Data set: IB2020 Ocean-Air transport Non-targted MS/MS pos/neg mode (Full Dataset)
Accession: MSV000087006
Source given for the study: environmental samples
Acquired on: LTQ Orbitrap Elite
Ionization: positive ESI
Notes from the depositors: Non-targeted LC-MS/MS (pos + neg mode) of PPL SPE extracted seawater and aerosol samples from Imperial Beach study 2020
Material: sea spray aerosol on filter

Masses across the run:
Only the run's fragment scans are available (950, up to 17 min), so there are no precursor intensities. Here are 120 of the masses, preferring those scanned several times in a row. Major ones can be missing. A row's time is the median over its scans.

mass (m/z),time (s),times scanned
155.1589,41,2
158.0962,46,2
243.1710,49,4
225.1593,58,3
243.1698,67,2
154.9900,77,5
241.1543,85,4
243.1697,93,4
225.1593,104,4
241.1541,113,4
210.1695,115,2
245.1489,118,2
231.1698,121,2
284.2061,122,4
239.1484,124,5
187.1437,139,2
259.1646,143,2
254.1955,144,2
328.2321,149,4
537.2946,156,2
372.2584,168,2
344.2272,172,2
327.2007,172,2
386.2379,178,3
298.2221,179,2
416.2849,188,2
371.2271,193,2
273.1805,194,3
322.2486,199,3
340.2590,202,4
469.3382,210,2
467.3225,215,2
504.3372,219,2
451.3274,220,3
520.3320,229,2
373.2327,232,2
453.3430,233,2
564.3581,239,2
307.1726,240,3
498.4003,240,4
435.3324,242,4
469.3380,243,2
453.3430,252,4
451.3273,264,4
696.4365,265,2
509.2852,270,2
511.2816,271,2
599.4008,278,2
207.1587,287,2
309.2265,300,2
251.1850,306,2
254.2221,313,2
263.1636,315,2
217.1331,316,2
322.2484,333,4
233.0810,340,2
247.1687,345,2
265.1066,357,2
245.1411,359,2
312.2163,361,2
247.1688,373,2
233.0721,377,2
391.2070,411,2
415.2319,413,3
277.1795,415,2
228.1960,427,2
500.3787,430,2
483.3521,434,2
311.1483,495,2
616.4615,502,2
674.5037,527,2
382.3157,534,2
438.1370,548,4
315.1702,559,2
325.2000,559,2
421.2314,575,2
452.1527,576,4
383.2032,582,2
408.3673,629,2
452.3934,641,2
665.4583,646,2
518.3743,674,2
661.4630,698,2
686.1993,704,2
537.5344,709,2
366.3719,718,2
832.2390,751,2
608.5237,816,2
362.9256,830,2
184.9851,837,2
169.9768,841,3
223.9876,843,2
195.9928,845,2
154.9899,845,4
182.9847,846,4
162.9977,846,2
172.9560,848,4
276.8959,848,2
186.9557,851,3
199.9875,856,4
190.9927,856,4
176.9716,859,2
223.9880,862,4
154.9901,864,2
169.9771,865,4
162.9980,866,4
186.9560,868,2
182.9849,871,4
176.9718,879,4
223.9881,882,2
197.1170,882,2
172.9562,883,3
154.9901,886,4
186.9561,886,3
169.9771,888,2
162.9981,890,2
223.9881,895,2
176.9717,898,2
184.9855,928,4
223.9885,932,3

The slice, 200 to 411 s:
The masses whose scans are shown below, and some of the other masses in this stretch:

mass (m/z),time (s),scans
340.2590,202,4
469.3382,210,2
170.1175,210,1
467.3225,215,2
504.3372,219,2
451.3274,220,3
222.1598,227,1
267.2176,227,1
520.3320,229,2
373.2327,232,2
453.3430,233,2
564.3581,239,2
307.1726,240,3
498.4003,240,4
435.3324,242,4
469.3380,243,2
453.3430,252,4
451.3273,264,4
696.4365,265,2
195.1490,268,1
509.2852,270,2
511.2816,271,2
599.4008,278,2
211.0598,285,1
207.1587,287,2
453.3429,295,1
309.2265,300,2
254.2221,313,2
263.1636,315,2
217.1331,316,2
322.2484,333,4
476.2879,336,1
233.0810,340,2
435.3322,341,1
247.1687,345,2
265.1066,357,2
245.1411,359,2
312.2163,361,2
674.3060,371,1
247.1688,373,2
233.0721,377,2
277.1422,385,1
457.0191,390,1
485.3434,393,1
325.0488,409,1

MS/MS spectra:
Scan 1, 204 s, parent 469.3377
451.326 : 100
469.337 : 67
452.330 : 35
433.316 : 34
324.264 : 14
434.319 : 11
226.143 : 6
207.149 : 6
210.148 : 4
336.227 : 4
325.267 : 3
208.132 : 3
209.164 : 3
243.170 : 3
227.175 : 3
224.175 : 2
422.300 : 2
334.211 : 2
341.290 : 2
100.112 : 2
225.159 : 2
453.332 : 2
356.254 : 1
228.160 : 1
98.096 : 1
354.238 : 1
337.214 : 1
Likely formula C24H44N4O5 ([M+H]+, ion C24H45N4O5+). Confidence 0.96. Likely class: Lactams.
Fragment ions:
- 207.149 = C12H19N2O+
- 210.148 = C12H20NO2+
- 226.143 = C12H20NO3+
- 324.264 = C18H34N3O2+ loss of C6H11NO3
- 433.316 = C24H41N4O3+ loss of 2 H2O
- 451.326 = C24H43N4O4+ loss of H2O
- 469.337 = C24H45N4O5+ precursor

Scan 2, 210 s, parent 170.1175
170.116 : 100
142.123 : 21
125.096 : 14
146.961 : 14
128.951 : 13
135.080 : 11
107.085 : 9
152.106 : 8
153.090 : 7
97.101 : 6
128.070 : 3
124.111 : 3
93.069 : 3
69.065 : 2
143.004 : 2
Composition C9H16NO2+; not identified further. This scan alone may not settle the call. Confidence 0.98.
Fragment ions:
- 93.069 = C7H9+ loss of C2H7NO2
- 97.101 = C7H13+ loss of C2H3NO2
- 107.085 = C8H11+ loss of CH5NO2
- 124.111 = C8H14N+ loss of CH2O2
- 125.096 = C8H13O+ loss of CH3NO
- 128.070 = C6H10NO2+ loss of C3H6
- 135.080 = C9H11O+ loss of H2O + NH3
- 142.123 = C8H16NO+ loss of CO
- 152.106 = C9H14NO+ loss of H2O
- 153.090 = C9H13O2+ loss of NH3
- 170.116 = C9H16NO2+ precursor

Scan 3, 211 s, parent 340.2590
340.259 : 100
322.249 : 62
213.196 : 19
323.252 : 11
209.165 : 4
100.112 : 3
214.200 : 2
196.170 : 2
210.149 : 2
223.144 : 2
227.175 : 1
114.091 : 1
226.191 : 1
Likely formula C18H33N3O3 ([M+H]+, ion C18H34N3O3+). Confidence 0.96. Likely class: Lactams.
Fragment ions:
- 100.112 = C6H14N+
- 209.165 = C12H21N2O+ loss of C6H13NO2
- 213.196 = C12H25N2O+ loss of C6H9NO2
- 322.249 = C18H32N3O2+ loss of H2O
- 340.259 = C18H34N3O3+ precursor
Structure candidates for C18H33N3O3 [M+H]+, most likely first:
- O=C1CCCCCNC(=O)CCCCC(=O)NCCCCCCN1 (in silico), p=0.18
- O=C1CCCCCNC(=O)CCCCCNC(=O)CCCCCN1, p=0.16
- something else, p=0.66

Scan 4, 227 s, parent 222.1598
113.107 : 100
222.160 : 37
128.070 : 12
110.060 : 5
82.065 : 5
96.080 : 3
Likely formula C12H19N3O ([M+H]+, ion C12H20N3O+). Confidence 0.73.
Fragment ions:
- 82.065 = C5H8N+ loss of C7H12N2O
- 110.060 = C6H8NO+ loss of C6H12N2
- 113.107 = C6H13N2+ loss of C6H7NO
- 222.160 = C12H20N3O+ precursor
Structure candidates for C12H19N3O [M+H]+, most likely first:
- CC(CCC#N)c1nc(CC(C)(C)C)no1, p=0.13
- 4-[3-(3-methylbutyl)-1,2,4-oxadiazol-5-yl]pentanenitrile, CC(C)CCc1noc(C(C)CCC#N)n1, p=0.09
- something else, p=0.78

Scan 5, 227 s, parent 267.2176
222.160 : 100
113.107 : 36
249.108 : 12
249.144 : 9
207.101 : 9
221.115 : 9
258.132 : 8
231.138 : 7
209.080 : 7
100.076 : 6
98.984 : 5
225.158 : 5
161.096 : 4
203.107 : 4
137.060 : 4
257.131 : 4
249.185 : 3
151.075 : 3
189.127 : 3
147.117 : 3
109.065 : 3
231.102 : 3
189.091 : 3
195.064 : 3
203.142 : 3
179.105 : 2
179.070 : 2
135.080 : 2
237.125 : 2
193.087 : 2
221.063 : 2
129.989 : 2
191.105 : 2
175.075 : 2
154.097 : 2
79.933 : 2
Precursor loses C2H7N to 222.160. By mass alone: 113.107 C6H13N2+, 100.076 C5H10NO+.

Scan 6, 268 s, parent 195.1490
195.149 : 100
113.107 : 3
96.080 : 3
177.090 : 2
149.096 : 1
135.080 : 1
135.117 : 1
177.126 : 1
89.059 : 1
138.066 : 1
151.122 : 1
Tentative composition C11H19N2O+. Confidence 0.88.
Fragment ions:
- 96.080 = C6H10N+ loss of C5H9NO
- 113.107 = C6H13N2+ loss of C5H6O
- 135.080 = C9H11O+ loss of C2H8N2
- 135.117 = C10H15+ loss of CH4N2O
- 149.096 = C10H13O+ loss of CH6N2
- 151.122 = C9H15N2+ loss of C2H4O
- 195.149 = C11H19N2O+ precursor

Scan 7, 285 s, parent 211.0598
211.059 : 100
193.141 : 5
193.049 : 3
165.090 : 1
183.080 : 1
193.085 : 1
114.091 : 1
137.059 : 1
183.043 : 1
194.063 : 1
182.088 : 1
Likely formula C10H10O5 ([M+H]+, ion C10H11O5+).

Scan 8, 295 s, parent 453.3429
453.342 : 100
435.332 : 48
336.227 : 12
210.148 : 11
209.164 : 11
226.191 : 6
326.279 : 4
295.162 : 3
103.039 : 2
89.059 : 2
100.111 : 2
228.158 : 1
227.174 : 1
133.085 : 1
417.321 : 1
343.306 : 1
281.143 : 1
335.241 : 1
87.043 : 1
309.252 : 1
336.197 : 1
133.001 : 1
Tentatively O=C1CCCCC(=O)NCCCCCCNC(=O)CCCCC(=O)NCCCCCCN1 (C24H44N4O4, [M+H]+). Confidence 0.62. Likely class: Lactams.
Fragment ions:
- 103.039 = C4H7O3+
- 209.164 = C12H21N2O+
- 210.148 = C12H20NO2+
- 226.191 = C12H24N3O+
- 326.279 = C18H36N3O2+ loss of C6H9NO2
- 336.227 = C18H30N3O3+ loss of C6H15NO
- 435.332 = C24H43N4O3+ loss of H2O
- 453.342 = C24H45N4O4+ precursor
Structure candidates for C24H44N4O4 [M+H]+, most likely first:
- O=C1CCCCC(=O)NCCCCCCNC(=O)CCCCC(=O)NCCCCCCN1, p=0.62
- O=C1CCCCCNC(=O)CCCCCNC(=O)CCCCCNC(=O)CCCCCN1, p=0.08
- something else, p=0.30

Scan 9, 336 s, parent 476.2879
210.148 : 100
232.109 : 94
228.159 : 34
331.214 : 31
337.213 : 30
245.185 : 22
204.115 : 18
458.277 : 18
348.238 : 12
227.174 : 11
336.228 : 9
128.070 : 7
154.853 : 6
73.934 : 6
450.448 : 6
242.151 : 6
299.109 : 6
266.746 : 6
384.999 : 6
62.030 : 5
Precursor loses H2O to 458.277. By mass alone: 128.070 C6H10NO2+.

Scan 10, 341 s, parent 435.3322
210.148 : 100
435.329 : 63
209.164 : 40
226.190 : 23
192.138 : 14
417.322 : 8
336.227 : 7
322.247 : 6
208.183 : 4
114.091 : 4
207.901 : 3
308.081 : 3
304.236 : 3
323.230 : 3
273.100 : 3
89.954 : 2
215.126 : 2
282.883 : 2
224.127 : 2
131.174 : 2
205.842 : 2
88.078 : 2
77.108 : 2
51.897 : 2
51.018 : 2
Tentative formulas, best first: C24H43N4O3+ 0.89. The first would be C24H42N4O3 as [M+H]+. If C24H43N4O3+: assigned ions: 417.322 C24H41N4O2+, 336.227 C18H30N3O3+, 322.247 C18H32N3O2+, 226.190 C12H24N3O+, 210.148 C12H20NO2+, 209.164 C12H21N2O+, 192.138 C12H18NO+.

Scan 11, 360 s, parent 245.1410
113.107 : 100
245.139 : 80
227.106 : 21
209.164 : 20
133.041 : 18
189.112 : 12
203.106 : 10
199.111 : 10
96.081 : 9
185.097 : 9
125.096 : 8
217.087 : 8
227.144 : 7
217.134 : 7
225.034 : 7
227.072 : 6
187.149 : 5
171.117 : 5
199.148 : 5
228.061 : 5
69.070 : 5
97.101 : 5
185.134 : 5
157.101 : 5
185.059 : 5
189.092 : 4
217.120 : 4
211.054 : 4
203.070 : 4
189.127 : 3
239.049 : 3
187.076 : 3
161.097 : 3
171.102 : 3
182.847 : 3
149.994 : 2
Tentative composition C12H22ClN2O+. Confidence 0.57.
Fragment ions:
- 69.070 = C5H9+ loss of C7H13ClN2O
- 96.081 = C6H10N+ loss of C6H12ClNO
- 97.101 = C7H13+ loss of C5H9ClN2O
- 113.107 = C6H13N2+ loss of C6H9ClO
- 125.096 = C8H13O+ loss of C4H9ClN2
- 133.041 = C6H10ClO+ loss of C6H12N2
- 209.164 = C12H21N2O+ loss of HCl
- 227.106 = C12H18ClNO+•
- 245.139 = C12H22ClN2O+ precursor
Structure candidates for C12H21ClN2O [M+H]+, most likely first:
- 1-chloro-N-(cyclohexylideneamino)-1-(oxolan-2-yl)ethanamine, CC(Cl)(NN=C1CCCCC1)C1CCCO1, p=0.19
- 4-chloro-1-(3-pyrrolidin-1-ylpyrrolidin-1-yl)butan-1-one, O=C(CCCCl)N1CCC(N2CCCC2)C1, p=0.04
- [1-chloro-1-(oxolan-2-yl)ethyl]-cyclohexyldiazene, CC(Cl)(N=NC1CCCCC1)C1CCCO1, p=0.03
- something else, p=0.74

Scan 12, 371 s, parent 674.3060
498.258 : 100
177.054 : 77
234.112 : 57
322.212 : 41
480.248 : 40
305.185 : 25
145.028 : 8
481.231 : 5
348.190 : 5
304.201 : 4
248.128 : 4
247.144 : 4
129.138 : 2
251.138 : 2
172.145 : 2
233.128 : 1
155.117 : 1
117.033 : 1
Tentatively N(1),N(5),N(10)-triferuloyl spermidine, COc1cc(C=CC(=O)NCCCCN(CCCNC(=O)C=Cc2ccc(O)c(OC)c2)C(=O)C=Cc2ccc(O)c(OC)c2)ccc1O (C37H43N3O9, [M+H]+). Confidence 0.54. Likely class: Cinnamic acids and derivatives.
Fragment ions:
- 145.028 = C9H5O2+
- 177.054 = C10H9O3+
- 234.112 = C13H16NO3+
- 248.128 = C14H18NO3+
- 304.201 = C17H26N3O2+
- 305.185 = C17H25N2O3+
- 322.212 = C17H28N3O3+
- 348.190 = C18H26N3O4+
- 480.248 = C27H34N3O5+ loss of C10H10O4
- 481.231 = C27H33N2O6+ loss of C10H11NO3
- 498.258 = C27H36N3O6+ loss of C10H8O3
Structure candidates for C37H43N3O9 [M+H]+, most likely first:
- N(1),N(5),N(10)-triferuloyl spermidine, COc1cc(C=CC(=O)NCCCCN(CCCNC(=O)C=Cc2ccc(O)c(OC)c2)C(=O)C=Cc2ccc(O)c(OC)c2)ccc1O, p=0.54
- COc1cc(C=CC(=O)C(CCCNCCCN)N(C(=O)C=Cc2ccc(O)c(OC)c2)C(=O)C=Cc2ccc(O)c(OC)c2)ccc1O, p=0.04
- something else, p=0.42

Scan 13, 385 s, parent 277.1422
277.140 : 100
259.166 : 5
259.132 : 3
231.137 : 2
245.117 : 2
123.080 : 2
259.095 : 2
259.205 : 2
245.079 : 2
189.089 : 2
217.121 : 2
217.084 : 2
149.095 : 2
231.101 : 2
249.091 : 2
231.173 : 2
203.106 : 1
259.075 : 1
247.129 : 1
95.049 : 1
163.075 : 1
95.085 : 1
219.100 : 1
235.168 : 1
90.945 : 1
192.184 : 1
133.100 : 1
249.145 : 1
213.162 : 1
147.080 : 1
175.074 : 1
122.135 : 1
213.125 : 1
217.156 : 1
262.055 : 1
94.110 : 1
Precursor loses H2O to 259.132, CH4O to 245.117, CH2O2 to 231.137, C2H4O2 to 217.121. By mass alone: 149.095 C10H13O+, 133.100 C10H13+, 95.085 C7H11+, 95.049 C6H7O+.

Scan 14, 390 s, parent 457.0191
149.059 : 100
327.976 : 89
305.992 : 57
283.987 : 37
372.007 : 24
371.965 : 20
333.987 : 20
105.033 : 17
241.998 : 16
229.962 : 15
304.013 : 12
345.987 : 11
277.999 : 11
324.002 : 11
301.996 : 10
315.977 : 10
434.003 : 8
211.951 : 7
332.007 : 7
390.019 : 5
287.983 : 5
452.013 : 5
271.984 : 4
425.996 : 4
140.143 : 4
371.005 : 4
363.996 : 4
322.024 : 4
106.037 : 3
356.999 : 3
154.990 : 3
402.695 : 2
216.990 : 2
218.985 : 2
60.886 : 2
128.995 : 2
Precursor loses C5H7NO3 to 327.976. Tentative formulas, best first: C18H15Cl2N2O8+ 0.32.

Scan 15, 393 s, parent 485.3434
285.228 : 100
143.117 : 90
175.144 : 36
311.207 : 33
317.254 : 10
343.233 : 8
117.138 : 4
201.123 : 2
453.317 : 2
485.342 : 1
By mass alone: 143.117 C7H15N2O+. Tentative formulas, best first: C23H45N6O5+ 0.20.

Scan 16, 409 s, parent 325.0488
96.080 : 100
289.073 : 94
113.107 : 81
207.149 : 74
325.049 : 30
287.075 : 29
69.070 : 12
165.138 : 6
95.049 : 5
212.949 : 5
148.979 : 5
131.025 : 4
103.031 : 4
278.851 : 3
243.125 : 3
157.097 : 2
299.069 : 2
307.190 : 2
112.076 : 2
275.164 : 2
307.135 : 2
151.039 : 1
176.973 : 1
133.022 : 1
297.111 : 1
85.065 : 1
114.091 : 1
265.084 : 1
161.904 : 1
Precursor loses HCl to 289.073. By mass alone: 113.107 C6H13N2+, 96.080 C6H10N+, 95.049 C6H7O+, 69.070 C5H9+. Tentative formulas, best first: C15H15Cl2N2O2+ 0.21.

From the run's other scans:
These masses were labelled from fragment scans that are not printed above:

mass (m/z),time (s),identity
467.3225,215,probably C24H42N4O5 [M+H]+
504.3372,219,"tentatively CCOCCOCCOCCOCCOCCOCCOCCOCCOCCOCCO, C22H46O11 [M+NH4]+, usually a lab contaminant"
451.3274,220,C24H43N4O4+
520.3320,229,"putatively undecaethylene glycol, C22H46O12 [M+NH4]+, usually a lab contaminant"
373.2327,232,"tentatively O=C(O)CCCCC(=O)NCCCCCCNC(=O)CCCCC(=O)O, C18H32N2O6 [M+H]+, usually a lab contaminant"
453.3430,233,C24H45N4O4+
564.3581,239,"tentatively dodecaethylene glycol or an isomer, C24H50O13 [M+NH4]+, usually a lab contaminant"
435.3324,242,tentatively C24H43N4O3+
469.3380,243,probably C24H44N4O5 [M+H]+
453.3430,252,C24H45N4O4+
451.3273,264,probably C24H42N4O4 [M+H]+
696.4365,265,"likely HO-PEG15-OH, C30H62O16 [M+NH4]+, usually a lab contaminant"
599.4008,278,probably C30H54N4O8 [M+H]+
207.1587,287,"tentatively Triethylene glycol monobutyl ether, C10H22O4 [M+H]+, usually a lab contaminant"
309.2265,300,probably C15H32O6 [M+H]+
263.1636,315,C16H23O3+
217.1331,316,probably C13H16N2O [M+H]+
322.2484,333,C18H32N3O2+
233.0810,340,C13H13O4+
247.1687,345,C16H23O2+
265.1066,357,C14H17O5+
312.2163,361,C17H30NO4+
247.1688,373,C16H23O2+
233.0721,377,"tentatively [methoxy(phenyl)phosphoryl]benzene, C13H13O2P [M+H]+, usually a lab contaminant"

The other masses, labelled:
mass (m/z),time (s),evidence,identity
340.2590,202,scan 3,probably C18H33N3O3 [M+H]+
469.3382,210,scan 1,probably C24H44N4O5 [M+H]+
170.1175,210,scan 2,probably C9H16NO2+
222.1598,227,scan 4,probably C12H19N3O [M+H]+
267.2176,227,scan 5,not assigned
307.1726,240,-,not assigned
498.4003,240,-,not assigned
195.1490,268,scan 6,tentatively C11H19N2O+
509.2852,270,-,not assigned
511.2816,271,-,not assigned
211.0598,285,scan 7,probably C10H10O5 [M+H]+
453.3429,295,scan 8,"tentatively O=C1CCCCC(=O)NCCCCCCNC(=O)CCCCC(=O)NCCCCCCN1, C24H44N4O4 [M+H]+, usually a lab contaminant"
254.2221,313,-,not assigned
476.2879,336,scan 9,not assigned
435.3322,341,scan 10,not assigned
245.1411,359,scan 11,tentatively C12H22ClN2O+
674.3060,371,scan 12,"tentatively N(1),N(5),N(10)-triferuloyl spermidine, C37H43N3O9 [M+H]+"
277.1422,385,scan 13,not assigned
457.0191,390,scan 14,not assigned
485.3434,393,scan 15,not assigned
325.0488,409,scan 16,not assigned